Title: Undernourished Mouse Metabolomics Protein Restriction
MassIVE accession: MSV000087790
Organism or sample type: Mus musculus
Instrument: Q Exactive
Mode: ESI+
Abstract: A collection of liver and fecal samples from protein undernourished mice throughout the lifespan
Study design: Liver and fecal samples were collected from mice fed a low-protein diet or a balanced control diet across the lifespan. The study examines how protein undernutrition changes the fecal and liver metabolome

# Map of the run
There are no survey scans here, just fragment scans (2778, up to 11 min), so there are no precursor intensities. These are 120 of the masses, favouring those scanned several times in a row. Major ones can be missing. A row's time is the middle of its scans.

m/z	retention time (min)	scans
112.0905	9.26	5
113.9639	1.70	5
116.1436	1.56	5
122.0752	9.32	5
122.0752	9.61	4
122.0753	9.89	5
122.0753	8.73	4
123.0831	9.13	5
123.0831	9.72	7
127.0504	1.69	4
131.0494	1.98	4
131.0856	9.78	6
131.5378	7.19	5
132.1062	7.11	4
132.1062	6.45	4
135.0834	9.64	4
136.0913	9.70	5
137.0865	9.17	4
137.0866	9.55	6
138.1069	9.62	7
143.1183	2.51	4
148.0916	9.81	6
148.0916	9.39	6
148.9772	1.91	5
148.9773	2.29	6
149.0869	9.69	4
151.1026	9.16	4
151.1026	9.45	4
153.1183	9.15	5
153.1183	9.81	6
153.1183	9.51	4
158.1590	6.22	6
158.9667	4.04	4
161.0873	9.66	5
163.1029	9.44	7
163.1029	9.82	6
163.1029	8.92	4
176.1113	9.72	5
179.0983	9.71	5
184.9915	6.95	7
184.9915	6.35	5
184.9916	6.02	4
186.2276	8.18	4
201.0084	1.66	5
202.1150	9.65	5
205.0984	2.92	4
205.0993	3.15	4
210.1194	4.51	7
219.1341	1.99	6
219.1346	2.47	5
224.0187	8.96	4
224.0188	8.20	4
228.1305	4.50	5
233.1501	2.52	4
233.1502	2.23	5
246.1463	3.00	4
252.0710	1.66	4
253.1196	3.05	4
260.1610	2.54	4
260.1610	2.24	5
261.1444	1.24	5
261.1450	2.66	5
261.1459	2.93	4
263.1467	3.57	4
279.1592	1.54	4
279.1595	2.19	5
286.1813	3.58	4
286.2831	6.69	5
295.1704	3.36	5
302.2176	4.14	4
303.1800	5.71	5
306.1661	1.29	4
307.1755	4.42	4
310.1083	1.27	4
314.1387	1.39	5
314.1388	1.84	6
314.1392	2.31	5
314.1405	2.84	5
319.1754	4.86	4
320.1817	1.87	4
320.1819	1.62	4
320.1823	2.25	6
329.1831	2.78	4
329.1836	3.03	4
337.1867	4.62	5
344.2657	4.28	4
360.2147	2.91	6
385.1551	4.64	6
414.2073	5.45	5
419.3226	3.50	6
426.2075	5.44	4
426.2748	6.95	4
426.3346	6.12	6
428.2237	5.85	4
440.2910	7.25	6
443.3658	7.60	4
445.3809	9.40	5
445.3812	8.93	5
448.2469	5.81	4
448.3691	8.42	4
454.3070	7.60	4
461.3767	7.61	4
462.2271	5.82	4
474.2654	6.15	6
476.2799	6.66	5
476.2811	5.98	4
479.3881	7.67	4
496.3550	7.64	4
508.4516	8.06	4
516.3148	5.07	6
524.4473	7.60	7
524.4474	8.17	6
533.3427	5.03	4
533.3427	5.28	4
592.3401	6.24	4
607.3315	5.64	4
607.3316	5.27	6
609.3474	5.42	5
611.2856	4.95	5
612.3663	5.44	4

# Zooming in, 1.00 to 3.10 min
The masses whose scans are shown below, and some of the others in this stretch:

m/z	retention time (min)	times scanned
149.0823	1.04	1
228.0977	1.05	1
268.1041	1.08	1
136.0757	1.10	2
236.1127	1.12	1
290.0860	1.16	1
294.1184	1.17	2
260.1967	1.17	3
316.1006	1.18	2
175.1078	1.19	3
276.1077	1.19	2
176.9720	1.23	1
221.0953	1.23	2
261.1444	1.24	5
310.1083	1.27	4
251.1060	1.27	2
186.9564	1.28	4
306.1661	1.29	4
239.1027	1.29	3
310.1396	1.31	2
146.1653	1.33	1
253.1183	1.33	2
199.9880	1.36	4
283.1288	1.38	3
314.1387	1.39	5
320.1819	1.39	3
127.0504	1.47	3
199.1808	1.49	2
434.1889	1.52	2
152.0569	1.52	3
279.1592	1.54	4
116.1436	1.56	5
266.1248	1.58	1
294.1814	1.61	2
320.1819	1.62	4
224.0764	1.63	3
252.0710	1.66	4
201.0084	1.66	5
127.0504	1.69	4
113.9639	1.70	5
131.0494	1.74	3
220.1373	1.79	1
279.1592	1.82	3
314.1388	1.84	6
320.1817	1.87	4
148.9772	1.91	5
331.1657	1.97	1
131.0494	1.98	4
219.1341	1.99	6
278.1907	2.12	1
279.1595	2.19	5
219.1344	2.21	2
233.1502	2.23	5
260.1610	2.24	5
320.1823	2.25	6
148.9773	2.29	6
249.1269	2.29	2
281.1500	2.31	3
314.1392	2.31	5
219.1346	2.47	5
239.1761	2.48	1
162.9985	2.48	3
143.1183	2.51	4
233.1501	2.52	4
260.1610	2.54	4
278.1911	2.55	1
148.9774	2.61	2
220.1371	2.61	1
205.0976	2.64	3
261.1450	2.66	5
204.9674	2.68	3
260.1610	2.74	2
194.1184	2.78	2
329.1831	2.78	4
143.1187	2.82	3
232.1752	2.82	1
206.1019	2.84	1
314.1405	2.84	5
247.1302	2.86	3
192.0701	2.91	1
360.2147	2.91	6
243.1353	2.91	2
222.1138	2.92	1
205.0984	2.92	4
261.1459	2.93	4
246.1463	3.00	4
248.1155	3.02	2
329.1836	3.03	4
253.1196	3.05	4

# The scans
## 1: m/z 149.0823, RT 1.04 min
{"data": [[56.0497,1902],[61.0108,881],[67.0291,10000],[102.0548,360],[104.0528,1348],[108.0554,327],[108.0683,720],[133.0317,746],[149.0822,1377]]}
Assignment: C7H9N4+; most likely C7H8N4 as [M+H]+. No structure assigned.
Peaks: m/z 56.0497 C3H6N+ (loss of C4H3N3) | m/z 67.0291 C3H3N2+ (loss of C4H6N2) | m/z 149.0822 precursor
Structure candidates for C7H8N4 [M+H]+, most likely first: (2,6-dimethylpyrimidin-4-yl)cyanamide, Cc1cc(NC#N)nc(C)n1 (0.50) | Cc1nc(C)nc(CC#N)n1 (in silico) (0.03) | something else (0.47)

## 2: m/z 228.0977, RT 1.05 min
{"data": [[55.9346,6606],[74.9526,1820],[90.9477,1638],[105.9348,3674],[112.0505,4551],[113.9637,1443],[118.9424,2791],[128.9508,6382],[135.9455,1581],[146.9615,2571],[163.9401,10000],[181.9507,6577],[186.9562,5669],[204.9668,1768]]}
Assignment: Tentative composition C9H14N3O4+. Much of the strong signal is not assigned to this ion.

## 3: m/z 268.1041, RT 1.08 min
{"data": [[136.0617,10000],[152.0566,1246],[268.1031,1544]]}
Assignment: Tentatively Adenosine, Nc1ncnc2c1ncn2C1OC(CO)C(O)C1O (C10H13N5O4, [M+H]+).
Peaks: m/z 136.0617 C5H6N5+ (loss of C5H8O4) | m/z 152.0566 C5H6N5O+ (loss of C5H8O3) | m/z 268.1031 precursor
Structure candidates for C10H13N5O4 [M+H]+, most likely first: Adenosine, Nc1ncnc2c1ncn2C1OC(CO)C(O)C1O (0.68) | something else (0.32)

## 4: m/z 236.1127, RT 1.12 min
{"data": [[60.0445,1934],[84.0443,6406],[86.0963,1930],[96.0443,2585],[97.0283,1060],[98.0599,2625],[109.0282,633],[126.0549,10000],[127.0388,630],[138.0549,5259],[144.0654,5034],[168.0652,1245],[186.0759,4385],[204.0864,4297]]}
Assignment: Likely Methyl 2-acetamido-2-deoxy-glucopyranoside, COC1OC(CO)C(O)C(O)C1NC(C)=O or a close isomer (C9H17NO6, [M+H]+).
Peaks: m/z 60.0445 C2H6NO+ (loss of C7H12O5) | m/z 84.0443 C4H6NO+ (loss of C5H12O5) | m/z 86.0963 C5H12N+ (loss of C4H6O6) | m/z 96.0443 C5H6NO+ | m/z 97.0283 C5H5O2+ | m/z 98.0599 C5H8NO+ (loss of C4H10O5) | m/z 109.0282 C6H5O2+ | m/z 126.0549 C6H8NO2+ | m/z 127.0388 C6H7O3+ | m/z 138.0549 C7H8NO2+ | m/z 144.0654 C6H10NO3+ (loss of C3H8O3) | m/z 168.0652 C8H10NO3+ | m/z 186.0759 C8H12NO4+ | m/z 204.0864 C8H14NO5+ (loss of CH4O)
Structure candidates for C9H17NO6 [M+H]+, most likely first: Methyl 2-acetamido-2-deoxy-glucopyranoside, COC1OC(CO)C(O)C(O)C1NC(C)=O (0.30) | COC1OC(CO)C(O)C(NC(C)=O)C1O (0.04) | COC1OC(C(O)CO)C(O)C1NC(C)=O (0.03) | something else (0.63)

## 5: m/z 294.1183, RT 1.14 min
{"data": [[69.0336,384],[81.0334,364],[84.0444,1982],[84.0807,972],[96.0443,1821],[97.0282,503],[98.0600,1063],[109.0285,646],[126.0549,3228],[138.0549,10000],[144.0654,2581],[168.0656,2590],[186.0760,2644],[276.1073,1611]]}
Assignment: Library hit: N-Acetylmuramic Acid; C11H19NO8; [M+H]+; CC(=O)NC1C(O)OC(CO)C(O)C1OC(C)C(=O)O.
Peaks: m/z 81.0334 C5H5O+ | m/z 84.0444 C4H6NO+ | m/z 96.0443 C5H6NO+ (loss of C6H14O7) | m/z 97.0282 C5H5O2+ (loss of C6H15NO6) | m/z 98.0600 C5H8NO+ (loss of C6H12O7) | m/z 109.0285 C6H5O2+ | m/z 126.0549 C6H8NO2+ (loss of C5H12O6) | m/z 138.0549 C7H8NO2+ | m/z 144.0654 C6H10NO3+ (loss of C5H10O5) | m/z 168.0656 C8H10NO3+ | m/z 186.0760 C8H12NO4+ (loss of C3H8O4) | m/z 276.1073 C11H18NO7+ (loss of H2O)

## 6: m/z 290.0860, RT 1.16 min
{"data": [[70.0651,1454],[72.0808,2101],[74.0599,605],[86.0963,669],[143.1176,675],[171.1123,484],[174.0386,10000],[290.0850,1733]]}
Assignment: Comes out with scan 3, and together they fit one molecule, C10H13N5O4, as [M+H]+ there and [M+Na]+ here. Without that clue: Tentatively 2'-Deoxyguanosine, N=c1nc(O)c2ncn(C3CC(O)C(CO)O3)c2[nH]1 or a related isomer (C10H13N5O4, [M+Na]+).
Peaks: m/z 70.0651 C4H8N+ | m/z 72.0808 C4H10N+ | m/z 74.0599 C3H8NO+ | m/z 174.0386 C5H5N5NaO+ (loss of C5H8O3) | m/z 290.0850 precursor
Structure candidates for C10H13N5O4 [M+Na]+, most likely first: 2'-Deoxyguanosine, N=c1nc(O)c2ncn(C3CC(O)C(CO)O3)c2[nH]1 (0.38) | Nc1nc(=O)c2ncn(C3OC(CO)CC3O)c2[nH]1 (0.04) | something else (0.58)

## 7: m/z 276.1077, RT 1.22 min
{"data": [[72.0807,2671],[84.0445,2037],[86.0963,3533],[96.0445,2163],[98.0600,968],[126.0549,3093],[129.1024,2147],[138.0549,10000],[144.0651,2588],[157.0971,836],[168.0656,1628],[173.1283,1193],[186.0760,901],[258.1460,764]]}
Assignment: Elutes with scan 5, and together they fit one molecule, C11H19NO8, as [M+H]+ there and [M+H-H2O]+ here. Tentatively N-Acetylmuramic Acid, CC(=O)NC1C(O)OC(CO)C(O)C1OC(C)C(=O)O (C11H19NO8, [M+H-H2O]+).
Peaks: m/z 72.0807 C4H10N+ | m/z 84.0445 C4H6NO+ (loss of C7H12O6) | m/z 86.0963 C5H12N+ (loss of C6H6O7) | m/z 96.0445 C5H6NO+ (loss of C6H12O6) | m/z 98.0600 C5H8NO+ (loss of C6H10O6) | m/z 126.0549 C6H8NO2+ (loss of C5H10O5) | m/z 138.0549 C7H8NO2+ (loss of C4H10O5) | m/z 144.0651 C6H10NO3+ (loss of C5H8O4) | m/z 168.0656 C8H10NO3+ (loss of C3H8O4) | m/z 186.0760 C8H12NO4+ (loss of C3H6O3)
Structure candidates, most likely first: N-Acetylmuramic Acid, CC(=O)NC1C(O)OC(CO)C(O)C1OC(C)C(=O)O as [M+H-H2O]+ (0.69) | CC(O)=NC1C2OCC(O2)C(O)C1OC(C)C(=O)O as [M+H]+ (0.18) | something else (0.13)

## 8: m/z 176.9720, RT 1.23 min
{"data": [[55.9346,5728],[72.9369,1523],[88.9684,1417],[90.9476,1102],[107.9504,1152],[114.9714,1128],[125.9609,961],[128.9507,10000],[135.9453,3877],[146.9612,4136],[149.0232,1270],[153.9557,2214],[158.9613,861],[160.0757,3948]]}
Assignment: Likely inorganic or metal-containing ion.

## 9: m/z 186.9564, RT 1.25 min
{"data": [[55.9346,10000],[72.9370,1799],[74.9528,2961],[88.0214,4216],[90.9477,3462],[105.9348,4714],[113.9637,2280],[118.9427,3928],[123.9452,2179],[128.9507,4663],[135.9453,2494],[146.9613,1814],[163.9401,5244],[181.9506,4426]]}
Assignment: Likely inorganic or metal-containing ion.

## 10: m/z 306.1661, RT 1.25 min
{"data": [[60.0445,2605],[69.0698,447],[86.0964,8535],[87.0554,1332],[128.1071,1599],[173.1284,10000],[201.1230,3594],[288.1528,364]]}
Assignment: C12H24N3O6+; most likely C12H23N3O6 as [M+H]+. No structure assigned. Likely class: Polypeptides.
Peaks: m/z 60.0445 C2H6NO+ | m/z 69.0698 C5H9+ | m/z 86.0964 C5H12N+ | m/z 87.0554 C3H7N2O+ | m/z 128.1071 C7H14NO+ (loss of C5H10N2O5) | m/z 173.1284 C8H17N2O2+ (loss of C4H7NO4) | m/z 201.1230 C9H17N2O3+ (loss of C3H7NO3)
Structure candidates for C12H23N3O6 [M+H]+, most likely first: Ser-Leu-Ser, CC(C)CC(NC(=O)C(N)CO)C(=O)NC(CO)C(=O)O (0.16) | Ser-Ile-Ser, CCC(C)C(NC(=O)C(N)CO)C(=O)NC(CO)C(=O)O (0.04) | something else (0.80)

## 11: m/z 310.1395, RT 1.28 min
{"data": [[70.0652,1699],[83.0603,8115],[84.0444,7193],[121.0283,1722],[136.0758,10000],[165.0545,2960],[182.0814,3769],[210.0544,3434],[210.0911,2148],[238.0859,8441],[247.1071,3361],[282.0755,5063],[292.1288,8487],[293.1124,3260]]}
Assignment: Tentatively Gln-Tyr, NC(=O)CCC(N)C(=O)NC(Cc1ccc(O)cc1)C(=O)O or a related isomer (C14H19N3O5, [M+H]+). Likely class: Carboxylic acids and derivatives. A better scan would help confirm this.
Peaks: m/z 70.0652 C4H8N+ | m/z 83.0603 C4H7N2+ | m/z 84.0444 C4H6NO+ | m/z 121.0283 C7H5O2+ (loss of C7H15N3O3) | m/z 136.0758 C8H10NO+ (loss of C6H10N2O4) | m/z 165.0545 C9H9O3+ (loss of C5H11N3O2) | m/z 182.0814 C9H12NO3+ (loss of C5H8N2O2) | m/z 210.0544 C13H8NO2+ | m/z 247.1071 C13H15N2O3+ (loss of CH5NO2) | m/z 292.1288 C14H18N3O4+ (loss of H2O) | m/z 293.1124 C14H17N2O5+ (loss of NH3)

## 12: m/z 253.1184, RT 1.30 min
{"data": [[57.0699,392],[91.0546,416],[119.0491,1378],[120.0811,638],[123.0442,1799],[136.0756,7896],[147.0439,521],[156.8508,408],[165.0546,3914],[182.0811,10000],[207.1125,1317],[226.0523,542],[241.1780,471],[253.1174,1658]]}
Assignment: C12H17N2O4+; most likely C12H16N2O4 as [M+H]+. No structure assigned.
Peaks: m/z 91.0546 C7H7+ (loss of C5H10N2O4) | m/z 119.0491 C8H7O+ (loss of C4H10N2O3) | m/z 120.0811 C8H10N+ (loss of C4H7NO4) | m/z 123.0442 C7H7O2+ (loss of C5H10N2O2) | m/z 136.0756 C8H10NO+ (loss of C4H7NO3) | m/z 147.0439 C9H7O2+ (loss of C3H10N2O2) | m/z 165.0546 C9H9O3+ (loss of C3H8N2O) | m/z 182.0811 C9H12NO3+ (loss of C3H5NO) | m/z 207.1125 C11H15N2O2+ (loss of CH2O2) | m/z 253.1174 precursor
Structure candidates for C12H16N2O4 [M+H]+, most likely first: CC(N)C(=O)NC(Cc1ccc(O)cc1)C(=O)O (0.50) | CNCC(=O)NC(Cc1ccc(O)cc1)C(=O)O (0.03) | something else (0.47)

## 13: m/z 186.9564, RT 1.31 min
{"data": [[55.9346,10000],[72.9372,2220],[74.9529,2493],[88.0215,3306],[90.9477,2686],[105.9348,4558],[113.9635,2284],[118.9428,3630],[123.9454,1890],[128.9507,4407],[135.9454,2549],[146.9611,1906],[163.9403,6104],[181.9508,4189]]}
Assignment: Likely inorganic or metal-containing ion.

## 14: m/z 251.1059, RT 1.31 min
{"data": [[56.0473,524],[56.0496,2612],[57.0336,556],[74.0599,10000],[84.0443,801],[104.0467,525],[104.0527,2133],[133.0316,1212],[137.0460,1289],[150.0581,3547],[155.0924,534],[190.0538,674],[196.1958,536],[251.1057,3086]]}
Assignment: Likely Thr-Met, CSCCC(NC(=O)C(N)C(C)O)C(=O)O or a close isomer (C9H18N2O4S, [M+H]+).
Peaks: m/z 56.0496 C3H6N+ (loss of C6H13NO4S) | m/z 57.0336 C3H5O+ (loss of C6H14N2O3S) | m/z 74.0599 C3H8NO+ (loss of C6H11NO3S) | m/z 84.0443 C4H6NO+ (loss of C5H13NO3S) | m/z 104.0527 C4H10NS+ (loss of C5H9NO4) | m/z 133.0316 C5H9O2S+ (loss of C4H10N2O2) | m/z 150.0581 C5H12NO2S+ (loss of C4H7NO2) | m/z 190.0538 C7H12NO3S+ (loss of C2H7NO) | m/z 251.1057 precursor

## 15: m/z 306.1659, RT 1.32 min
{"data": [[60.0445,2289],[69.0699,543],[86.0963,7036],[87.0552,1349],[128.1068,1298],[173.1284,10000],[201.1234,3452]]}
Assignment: C12H24N3O6+; most likely C12H23N3O6 as [M+H]+. No structure assigned.
Peaks: m/z 60.0445 C2H6NO+ | m/z 69.0699 C5H9+ | m/z 86.0963 C5H12N+ | m/z 87.0552 C3H7N2O+ | m/z 128.1068 C7H14NO+ (loss of C5H10N2O5) | m/z 173.1284 C8H17N2O2+ (loss of C4H7NO4) | m/z 201.1234 C9H17N2O3+ (loss of C3H7NO3)
Structure candidates for C12H23N3O6 [M+H]+, most likely first: Ser-Leu-Ser, CC(C)CC(NC(=O)C(N)CO)C(=O)NC(CO)C(=O)O (0.16) | Ser-Ile-Ser, CCC(C)C(NC(=O)C(N)CO)C(=O)NC(CO)C(=O)O (0.04) | something else (0.80)

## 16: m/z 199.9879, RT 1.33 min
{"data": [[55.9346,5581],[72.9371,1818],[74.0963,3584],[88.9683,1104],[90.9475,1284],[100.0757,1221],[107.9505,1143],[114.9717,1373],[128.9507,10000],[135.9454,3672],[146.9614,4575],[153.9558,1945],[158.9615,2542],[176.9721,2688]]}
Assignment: Likely inorganic or metal-containing ion.

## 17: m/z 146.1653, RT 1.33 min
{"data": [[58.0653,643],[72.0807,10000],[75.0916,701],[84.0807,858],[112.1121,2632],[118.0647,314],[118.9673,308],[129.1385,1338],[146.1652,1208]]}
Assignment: Neutral formula C7H19N3 ([M+H]+); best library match spermidine, SMILES NCCCCNCCCN.
Peaks: m/z 58.0653 C3H8N+ (loss of C4H12N2) | m/z 72.0807 C4H10N+ from *CCCCN | m/z 75.0916 C3H11N2+ (loss of C4H9N) | m/z 129.1385 C7H17N2+ (loss of NH3) | m/z 146.1652 precursor

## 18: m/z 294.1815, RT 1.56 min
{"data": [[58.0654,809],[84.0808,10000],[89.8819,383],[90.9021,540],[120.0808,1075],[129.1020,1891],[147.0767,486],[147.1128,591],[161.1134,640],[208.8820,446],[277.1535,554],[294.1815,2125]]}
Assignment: Tentatively Lysylphenylalanine, NCCCCC(N)C(=O)NC(Cc1ccccc1)C(=O)O or a related isomer (C15H23N3O3, [M+H]+).
Peaks: m/z 58.0654 C3H8N+ | m/z 84.0808 C5H10N+ | m/z 120.0808 C8H10N+ (loss of C7H14N2O3) | m/z 129.1020 C6H13N2O+ (loss of C9H11NO2) | m/z 147.0767 C5H11N2O3+ (loss of C10H13N) | m/z 147.1128 C6H15N2O2+ (loss of C9H9NO) | m/z 277.1535 C15H21N2O3+ (loss of NH3) | m/z 294.1815 precursor

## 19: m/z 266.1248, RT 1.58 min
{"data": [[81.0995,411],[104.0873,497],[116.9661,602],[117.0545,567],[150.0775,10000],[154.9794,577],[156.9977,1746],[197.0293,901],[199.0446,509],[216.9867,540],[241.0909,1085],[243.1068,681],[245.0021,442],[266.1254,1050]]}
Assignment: C11H16N5O3+; most likely C11H15N5O3 as [M+H]+. No structure assigned. A better scan would help confirm this.
Peaks: m/z 117.0545 C5H9O3+ (loss of C6H7N5) | m/z 150.0775 C6H8N5+ (loss of C5H8O3) | m/z 266.1254 precursor
Structure candidates for C11H15N5O3 [M+H]+, most likely first: N6-Methyl-deoxyadenosine, CNc1ncnc2c1ncn2C1CC(O)C(CO)O1 (0.16) | something else (0.84)

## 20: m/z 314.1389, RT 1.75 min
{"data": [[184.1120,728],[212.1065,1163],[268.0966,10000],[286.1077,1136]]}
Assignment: [M+H]+ of C18H19NO4: Coumarin 314, CCOC(=O)c1cc2cc3c4c(c2oc1=O)CCCN4CCC3, or an isomer much like it. Likely class: Coumarins and derivatives.
Peaks: m/z 184.1120 C13H14N+ (loss of C5H6O4) | m/z 212.1065 C14H14NO+ (loss of C4H6O3) | m/z 268.0966 C16H14NO3+ (loss of C2H6O) | m/z 286.1077 C16H16NO4+ (loss of C2H4)
Structure candidates for C18H19NO4 [M+H]+, most likely first: Coumarin 314, CCOC(=O)c1cc2cc3c4c(c2oc1=O)CCCN4CCC3 (0.45) | something else (0.55)

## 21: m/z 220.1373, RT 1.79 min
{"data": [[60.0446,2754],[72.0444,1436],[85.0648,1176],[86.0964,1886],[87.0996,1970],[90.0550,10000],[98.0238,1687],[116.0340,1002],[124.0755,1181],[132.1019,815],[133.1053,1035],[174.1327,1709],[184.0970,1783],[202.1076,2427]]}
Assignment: C9H19N2O4+; most likely C9H18N2O4 as [M+H]+. No structure assigned. Likely class: Carboxylic acids and derivatives. What was isolated is the M+1 isotope of that ion.

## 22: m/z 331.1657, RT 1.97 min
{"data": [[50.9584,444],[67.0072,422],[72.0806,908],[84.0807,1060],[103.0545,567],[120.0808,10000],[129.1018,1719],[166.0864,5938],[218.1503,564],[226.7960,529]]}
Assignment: The ion is C18H23N2O4+.
Peaks: m/z 72.0806 C4H10N+ | m/z 84.0807 C5H10N+ | m/z 103.0545 C8H7+ | m/z 120.0808 C8H10N+ | m/z 129.1018 C6H13N2O+ | m/z 166.0864 C9H12NO2+ (loss of C9H11NO2)

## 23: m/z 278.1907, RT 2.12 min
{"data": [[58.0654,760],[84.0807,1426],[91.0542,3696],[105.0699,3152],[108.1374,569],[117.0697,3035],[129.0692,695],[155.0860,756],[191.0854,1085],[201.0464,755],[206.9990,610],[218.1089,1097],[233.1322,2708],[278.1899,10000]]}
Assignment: The ion is C20H24N+.
Peaks: m/z 58.0654 C3H8N+ | m/z 84.0807 C5H10N+ (loss of C15H14) | m/z 91.0542 C7H7+ (loss of C13H17N) | m/z 105.0699 C8H9+ (loss of C12H15N) | m/z 117.0697 C9H9+ (loss of C11H15N) | m/z 129.0692 C10H9+ (loss of C10H15N) | m/z 155.0860 C12H11+ (loss of C8H13N) | m/z 191.0854 C15H11+ (loss of C5H13N) | m/z 218.1089 C17H14+• | m/z 233.1322 C18H17+ (loss of C2H7N) | m/z 278.1899 precursor

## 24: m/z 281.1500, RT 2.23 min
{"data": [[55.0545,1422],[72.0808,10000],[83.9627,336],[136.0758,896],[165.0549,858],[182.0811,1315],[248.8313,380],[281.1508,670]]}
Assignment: Neutral formula C14H20N2O4 ([M+H]+); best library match Val-Tyr, SMILES CC(C)C(N)C(=O)NC(Cc1ccc(O)cc1)C(=O)O.
Peaks: m/z 55.0545 C4H7+ | m/z 72.0808 C4H10N+ valine immonium | m/z 136.0758 C8H10NO+ tyrosine immonium | m/z 165.0549 C9H9O3+ from *C(Cc1ccc(O)cc1)C(=O)O | m/z 182.0811 C9H12NO3+ from *NC(Cc1ccc(O)cc1)C(=O)O | m/z 281.1508 precursor

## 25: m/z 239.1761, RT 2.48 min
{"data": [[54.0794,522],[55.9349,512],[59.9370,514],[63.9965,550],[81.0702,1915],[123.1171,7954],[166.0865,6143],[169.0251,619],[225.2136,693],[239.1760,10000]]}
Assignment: C13H23N2O2+; most likely C13H22N2O2 as [M+H]+. No structure assigned.
Peaks: m/z 81.0702 C6H9+ (loss of C7H14N2O2) | m/z 123.1171 C9H15+ (loss of C4H8N2O2) | m/z 166.0865 C9H12NO2+ (loss of C4H11N) | m/z 239.1760 precursor
Structure candidates for C13H22N2O2 [M+H]+, most likely first: 1-(2,2,6,6-tetramethylpiperidin-4-yl)pyrrolidine-2,5-dione, CC1(C)CC(N2C(=O)CCC2=O)CC(C)(C)N1 (0.49) | 1-(2,2,6,6-tetramethylpiperidin-4-yl)pyrrolidine-2,4-dione, CC1(C)CC(N2CC(=O)CC2=O)CC(C)(C)N1 (0.12) | 3-(2,2,6,6-tetramethylpiperidin-4-yl)pyrrolidine-2,5-dione, CC1(C)CC(C2CC(=O)NC2=O)CC(C)(C)N1 (0.04) | something else (0.35)

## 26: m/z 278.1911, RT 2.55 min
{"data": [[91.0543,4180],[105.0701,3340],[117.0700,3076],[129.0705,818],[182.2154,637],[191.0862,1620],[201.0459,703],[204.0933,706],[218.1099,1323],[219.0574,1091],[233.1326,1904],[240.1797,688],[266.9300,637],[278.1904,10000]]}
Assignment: The ion is C20H24N+. A better scan would help confirm this.
Peaks: m/z 91.0543 C7H7+ (loss of C13H17N) | m/z 105.0701 C8H9+ (loss of C12H15N) | m/z 117.0700 C9H9+ (loss of C11H15N) | m/z 129.0705 C10H9+ (loss of C10H15N) | m/z 191.0862 C15H11+ (loss of C5H13N) | m/z 204.0933 C16H12+• | m/z 218.1099 C17H14+• | m/z 233.1326 C18H17+ (loss of C2H7N) | m/z 278.1904 precursor

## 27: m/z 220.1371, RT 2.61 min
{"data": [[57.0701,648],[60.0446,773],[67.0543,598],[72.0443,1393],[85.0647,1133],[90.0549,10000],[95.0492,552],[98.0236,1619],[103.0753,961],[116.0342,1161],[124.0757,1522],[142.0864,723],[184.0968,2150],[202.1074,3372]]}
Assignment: Tentatively Serylleucine, CC(C)CC(NC(=O)C(N)CO)C(=O)O or a related isomer (C9H18N2O4, [M+H]+). What was isolated is the M+1 isotope of that ion.

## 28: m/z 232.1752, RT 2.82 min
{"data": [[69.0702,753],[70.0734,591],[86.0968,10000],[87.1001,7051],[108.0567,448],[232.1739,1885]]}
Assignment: C11H23N2O3+; most likely C11H22N2O3 as [M+H]+. No structure assigned. What was isolated is the M+1 isotope of that ion.

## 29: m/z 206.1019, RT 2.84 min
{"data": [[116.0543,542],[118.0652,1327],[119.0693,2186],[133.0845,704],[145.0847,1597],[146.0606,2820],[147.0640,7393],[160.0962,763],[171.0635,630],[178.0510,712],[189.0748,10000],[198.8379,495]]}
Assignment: Probably not a sample metabolite as such: magnesium adduct ion, MgC8H17NO2Na+.

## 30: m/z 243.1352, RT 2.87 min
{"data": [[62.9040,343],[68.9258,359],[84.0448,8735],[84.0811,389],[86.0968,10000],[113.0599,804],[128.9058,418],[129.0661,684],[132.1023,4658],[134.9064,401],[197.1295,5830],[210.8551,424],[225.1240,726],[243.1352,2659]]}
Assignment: C11H19N2O4+; most likely C11H18N2O4 as [M+H]+. No structure assigned.
Peaks: m/z 84.0448 C4H6NO+ (loss of C7H13NO3) | m/z 86.0968 C5H12N+ (loss of C6H7NO4) | m/z 113.0599 C6H9O2+ (loss of C5H10N2O2) | m/z 129.0661 C5H9N2O2+ (loss of C6H10O2) | m/z 132.1023 C6H14NO2+ (loss of C5H5NO2) | m/z 197.1295 C10H17N2O2+ (loss of CH2O2) | m/z 225.1240 C11H17N2O3+ (loss of H2O) | m/z 243.1352 precursor
Structure candidates for C11H18N2O4 [M+H]+, most likely first: 3-(5-butan-2-yl-3,6-dioxopiperazin-2-yl)propanoic acid, CCC(C)C1NC(=O)C(CCC(=O)O)NC1=O (0.06) | PyroglutamylIsoleucine, CCC(C)C(NC(=O)C1CCC(=O)N1)C(=O)O (0.06) | Pyroglutamylleucine, CC(C)CC(NC(=O)C1CCC(=O)N1)C(=O)O (0.05) | something else (0.83)

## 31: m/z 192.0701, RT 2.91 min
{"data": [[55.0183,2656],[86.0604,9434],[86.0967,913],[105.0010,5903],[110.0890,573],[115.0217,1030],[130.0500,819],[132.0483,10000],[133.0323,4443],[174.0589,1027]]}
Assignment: Likely 3-(2-acetamidoethylsulfanyl)propanoic acid, CC(=O)NCCSCCC(=O)O (C7H13NO3S, [M+H]+).
Peaks: m/z 55.0183 C3H3O+ (loss of C4H11NO2S) | m/z 86.0604 C4H8NO+ from *CCNC(C)=O | m/z 86.0967 C5H12N+ (loss of C2H2O3S) | m/z 105.0010 C3H5O2S+ (loss of C4H9NO) | m/z 115.0217 C5H7OS+ (loss of C2H7NO2) | m/z 130.0500 C5H8NO3+ (loss of C2H6S) | m/z 132.0483 C5H10NOS+ from *CSCCNC(C)=O | m/z 133.0323 C5H9O2S+ from *CCSCCC(=O)O | m/z 174.0589 C7H12NO2S+ (loss of H2O)
Structure candidates for C7H13NO3S [M+H]+, most likely first: 3-(2-acetamidoethylsulfanyl)propanoic acid, CC(=O)NCCSCCC(=O)O (0.72) | something else (0.28)

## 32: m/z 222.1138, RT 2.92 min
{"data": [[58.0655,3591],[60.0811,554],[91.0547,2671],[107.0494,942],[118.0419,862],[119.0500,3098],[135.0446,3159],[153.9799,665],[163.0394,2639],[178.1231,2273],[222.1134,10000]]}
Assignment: The ion is C12H16NO3+.
Peaks: m/z 58.0655 C3H8N+ (loss of C9H8O3) | m/z 60.0811 C3H10N+ (loss of C9H6O3) | m/z 91.0547 C7H7+ (loss of C5H9NO3) | m/z 107.0494 C7H7O+ (loss of C5H9NO2) | m/z 118.0419 C8H6O+• | m/z 119.0500 C8H7O+ (loss of C4H9NO2) | m/z 135.0446 C8H7O2+ (loss of C4H9NO) | m/z 163.0394 C9H7O3+ (loss of C3H9N) | m/z 178.1231 C11H16NO+ (loss of CO2) | m/z 222.1134 precursor

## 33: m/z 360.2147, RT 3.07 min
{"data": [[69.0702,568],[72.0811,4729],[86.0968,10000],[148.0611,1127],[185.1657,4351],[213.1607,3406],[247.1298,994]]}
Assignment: C16H30N3O6+; most likely C16H29N3O6 as [M+H]+. No structure assigned. Likely class: Polypeptides.
Peaks: m/z 69.0702 C5H9+ | m/z 72.0811 C4H10N+ | m/z 86.0968 C5H12N+ | m/z 148.0611 C5H10NO4+ | m/z 185.1657 C10H21N2O+ (loss of C6H9NO5) | m/z 213.1607 C11H21N2O2+ (loss of C5H9NO4) | m/z 247.1298 C10H19N2O5+ (loss of C6H11NO)
Structure candidates for C16H29N3O6 [M+H]+, most likely first: Ile-Val-Glu, CCC(C)C(N)C(=O)NC(C(=O)NC(CCC(=O)O)C(=O)O)C(C)C (0.48) | Leu-Val-Glu, CC(C)CC(N)C(=O)NC(C(=O)NC(CCC(=O)O)C(=O)O)C(C)C (0.06) | Val-Ile-Glu, CCC(C)C(NC(=O)C(N)C(C)C)C(=O)NC(CCC(=O)O)C(=O)O (0.04) | something else (0.42)

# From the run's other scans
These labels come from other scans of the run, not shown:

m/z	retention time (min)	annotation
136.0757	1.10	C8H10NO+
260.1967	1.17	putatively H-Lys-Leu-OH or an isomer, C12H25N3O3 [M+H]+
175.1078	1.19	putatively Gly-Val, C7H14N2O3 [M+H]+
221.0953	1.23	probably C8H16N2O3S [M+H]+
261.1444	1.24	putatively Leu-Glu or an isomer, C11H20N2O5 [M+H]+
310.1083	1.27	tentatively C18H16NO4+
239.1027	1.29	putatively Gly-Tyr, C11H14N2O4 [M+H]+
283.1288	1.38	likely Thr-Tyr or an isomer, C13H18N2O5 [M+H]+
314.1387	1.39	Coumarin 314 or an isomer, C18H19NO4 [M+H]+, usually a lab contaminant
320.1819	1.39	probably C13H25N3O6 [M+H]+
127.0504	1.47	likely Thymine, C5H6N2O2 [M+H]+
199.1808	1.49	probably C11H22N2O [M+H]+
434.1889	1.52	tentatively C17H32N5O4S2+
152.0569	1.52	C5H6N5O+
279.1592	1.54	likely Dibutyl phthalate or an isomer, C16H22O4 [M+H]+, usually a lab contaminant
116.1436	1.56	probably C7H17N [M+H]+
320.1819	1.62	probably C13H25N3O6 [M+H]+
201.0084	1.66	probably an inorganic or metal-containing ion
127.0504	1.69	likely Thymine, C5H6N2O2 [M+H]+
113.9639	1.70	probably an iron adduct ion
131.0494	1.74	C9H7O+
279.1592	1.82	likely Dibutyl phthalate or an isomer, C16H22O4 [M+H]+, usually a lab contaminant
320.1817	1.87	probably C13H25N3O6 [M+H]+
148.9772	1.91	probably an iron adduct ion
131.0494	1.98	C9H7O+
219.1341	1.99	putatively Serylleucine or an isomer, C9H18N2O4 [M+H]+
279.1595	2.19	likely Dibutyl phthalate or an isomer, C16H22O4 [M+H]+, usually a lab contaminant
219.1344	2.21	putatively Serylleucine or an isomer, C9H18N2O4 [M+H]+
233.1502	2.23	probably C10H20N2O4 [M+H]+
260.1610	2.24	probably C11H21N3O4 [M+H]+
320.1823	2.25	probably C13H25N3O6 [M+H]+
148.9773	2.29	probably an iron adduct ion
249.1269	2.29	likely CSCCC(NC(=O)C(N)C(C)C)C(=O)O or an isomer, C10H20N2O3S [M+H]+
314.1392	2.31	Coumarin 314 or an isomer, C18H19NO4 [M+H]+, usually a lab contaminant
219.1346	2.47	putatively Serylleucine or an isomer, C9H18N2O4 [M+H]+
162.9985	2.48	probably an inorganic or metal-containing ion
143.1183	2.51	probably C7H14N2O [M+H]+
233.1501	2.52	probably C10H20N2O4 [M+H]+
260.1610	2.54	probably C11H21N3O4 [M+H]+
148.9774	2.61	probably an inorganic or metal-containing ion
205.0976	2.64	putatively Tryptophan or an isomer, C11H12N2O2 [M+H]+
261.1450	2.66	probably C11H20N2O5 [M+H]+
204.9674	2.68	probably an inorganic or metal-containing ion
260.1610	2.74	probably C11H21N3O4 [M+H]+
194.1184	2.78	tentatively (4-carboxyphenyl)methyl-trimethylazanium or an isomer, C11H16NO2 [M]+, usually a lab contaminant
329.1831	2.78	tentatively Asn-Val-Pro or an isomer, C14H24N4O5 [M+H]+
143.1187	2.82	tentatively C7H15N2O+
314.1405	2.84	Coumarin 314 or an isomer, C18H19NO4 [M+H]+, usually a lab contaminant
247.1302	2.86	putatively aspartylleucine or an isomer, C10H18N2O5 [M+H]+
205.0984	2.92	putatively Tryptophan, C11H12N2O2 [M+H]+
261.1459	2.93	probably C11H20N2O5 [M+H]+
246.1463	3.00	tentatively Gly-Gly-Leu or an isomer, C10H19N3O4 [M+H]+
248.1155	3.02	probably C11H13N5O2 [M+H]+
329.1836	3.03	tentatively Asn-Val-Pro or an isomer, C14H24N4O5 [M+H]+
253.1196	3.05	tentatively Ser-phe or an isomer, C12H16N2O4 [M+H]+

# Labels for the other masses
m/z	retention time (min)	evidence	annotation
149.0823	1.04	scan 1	probably C7H8N4 [M+H]+
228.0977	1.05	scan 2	tentatively C9H14N3O4+ (the spectrum may be mixed)
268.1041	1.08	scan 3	tentatively Adenosine, C10H13N5O4 [M+H]+
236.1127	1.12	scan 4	likely Methyl 2-acetamido-2-deoxy-glucopyranoside or an isomer, C9H17NO6 [M+H]+
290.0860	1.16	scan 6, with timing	tentatively 2'-Deoxyguanosine or an isomer, C10H13N5O4 [M+Na]+, though it may just be [M+Na]+ of the molecule that gives 268.1041 (tentatively Adenosine)
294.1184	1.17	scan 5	putatively N-Acetylmuramic Acid, C11H19NO8 [M+H]+
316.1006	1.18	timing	probably [M+Na]+ of the molecule that gives 294.1184 (putatively N-Acetylmuramic Acid)
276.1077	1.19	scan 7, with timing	probably [M+H-H2O]+ of the molecule that gives 294.1184 (putatively N-Acetylmuramic Acid)
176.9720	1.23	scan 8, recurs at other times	probably an inorganic or metal-containing ion (perhaps background, or a peak's tail)
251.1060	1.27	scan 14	likely Thr-Met or an isomer, C9H18N2O4S [M+H]+
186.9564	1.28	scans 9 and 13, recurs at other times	probably an inorganic or metal-containing ion (perhaps background, or a peak's tail)
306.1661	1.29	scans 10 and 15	probably C12H23N3O6 [M+H]+
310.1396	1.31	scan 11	tentatively Gln-Tyr or an isomer, C14H19N3O5 [M+H]+
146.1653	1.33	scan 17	putatively spermidine, C7H19N3 [M+H]+
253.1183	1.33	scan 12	probably C12H16N2O4 [M+H]+
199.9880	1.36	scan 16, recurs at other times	probably an inorganic or metal-containing ion (perhaps background, or a peak's tail)
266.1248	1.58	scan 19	probably C11H15N5O3 [M+H]+
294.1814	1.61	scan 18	tentatively Lysylphenylalanine or an isomer, C15H23N3O3 [M+H]+
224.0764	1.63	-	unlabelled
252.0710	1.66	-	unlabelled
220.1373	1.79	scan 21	perhaps an isotope peak of C9H19N2O4+
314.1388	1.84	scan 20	Coumarin 314 or an isomer, C18H19NO4 [M+H]+, usually a lab contaminant
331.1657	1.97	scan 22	C18H23N2O4+
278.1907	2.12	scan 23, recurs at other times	C20H24N+ (perhaps background, or a peak's tail)
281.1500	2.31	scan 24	putatively Val-Tyr, C14H20N2O4 [M+H]+
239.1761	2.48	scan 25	probably C13H22N2O2 [M+H]+
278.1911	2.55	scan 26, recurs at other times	probably C20H24N+ (perhaps background, or a peak's tail)
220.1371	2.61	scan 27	perhaps an isotope peak of C9H19N2O4+
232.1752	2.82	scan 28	perhaps an isotope peak of C11H23N2O3+
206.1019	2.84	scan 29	probably a magnesium adduct ion
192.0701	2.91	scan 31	likely 3-(2-acetamidoethylsulfanyl)propanoic acid, C7H13NO3S [M+H]+
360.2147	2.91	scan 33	probably C16H29N3O6 [M+H]+
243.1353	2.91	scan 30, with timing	probably [M+H-H2O]+ of the molecule that gives 261.1459 (C11H20N2O5)
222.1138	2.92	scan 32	C12H16NO3+

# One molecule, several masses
- At 1.17 min, 3 masses probably come from one molecule, putatively N-Acetylmuramic Acid (C11H19NO8): 294.1184 [M+H]+, 316.1006 [M+Na]+ and 276.1077 [M+H-H2O]+.
- At 2.93 min, 2 masses probably come from one molecule, C11H20N2O5: 261.1459 [M+H]+ and 243.1353 [M+H-H2O]+.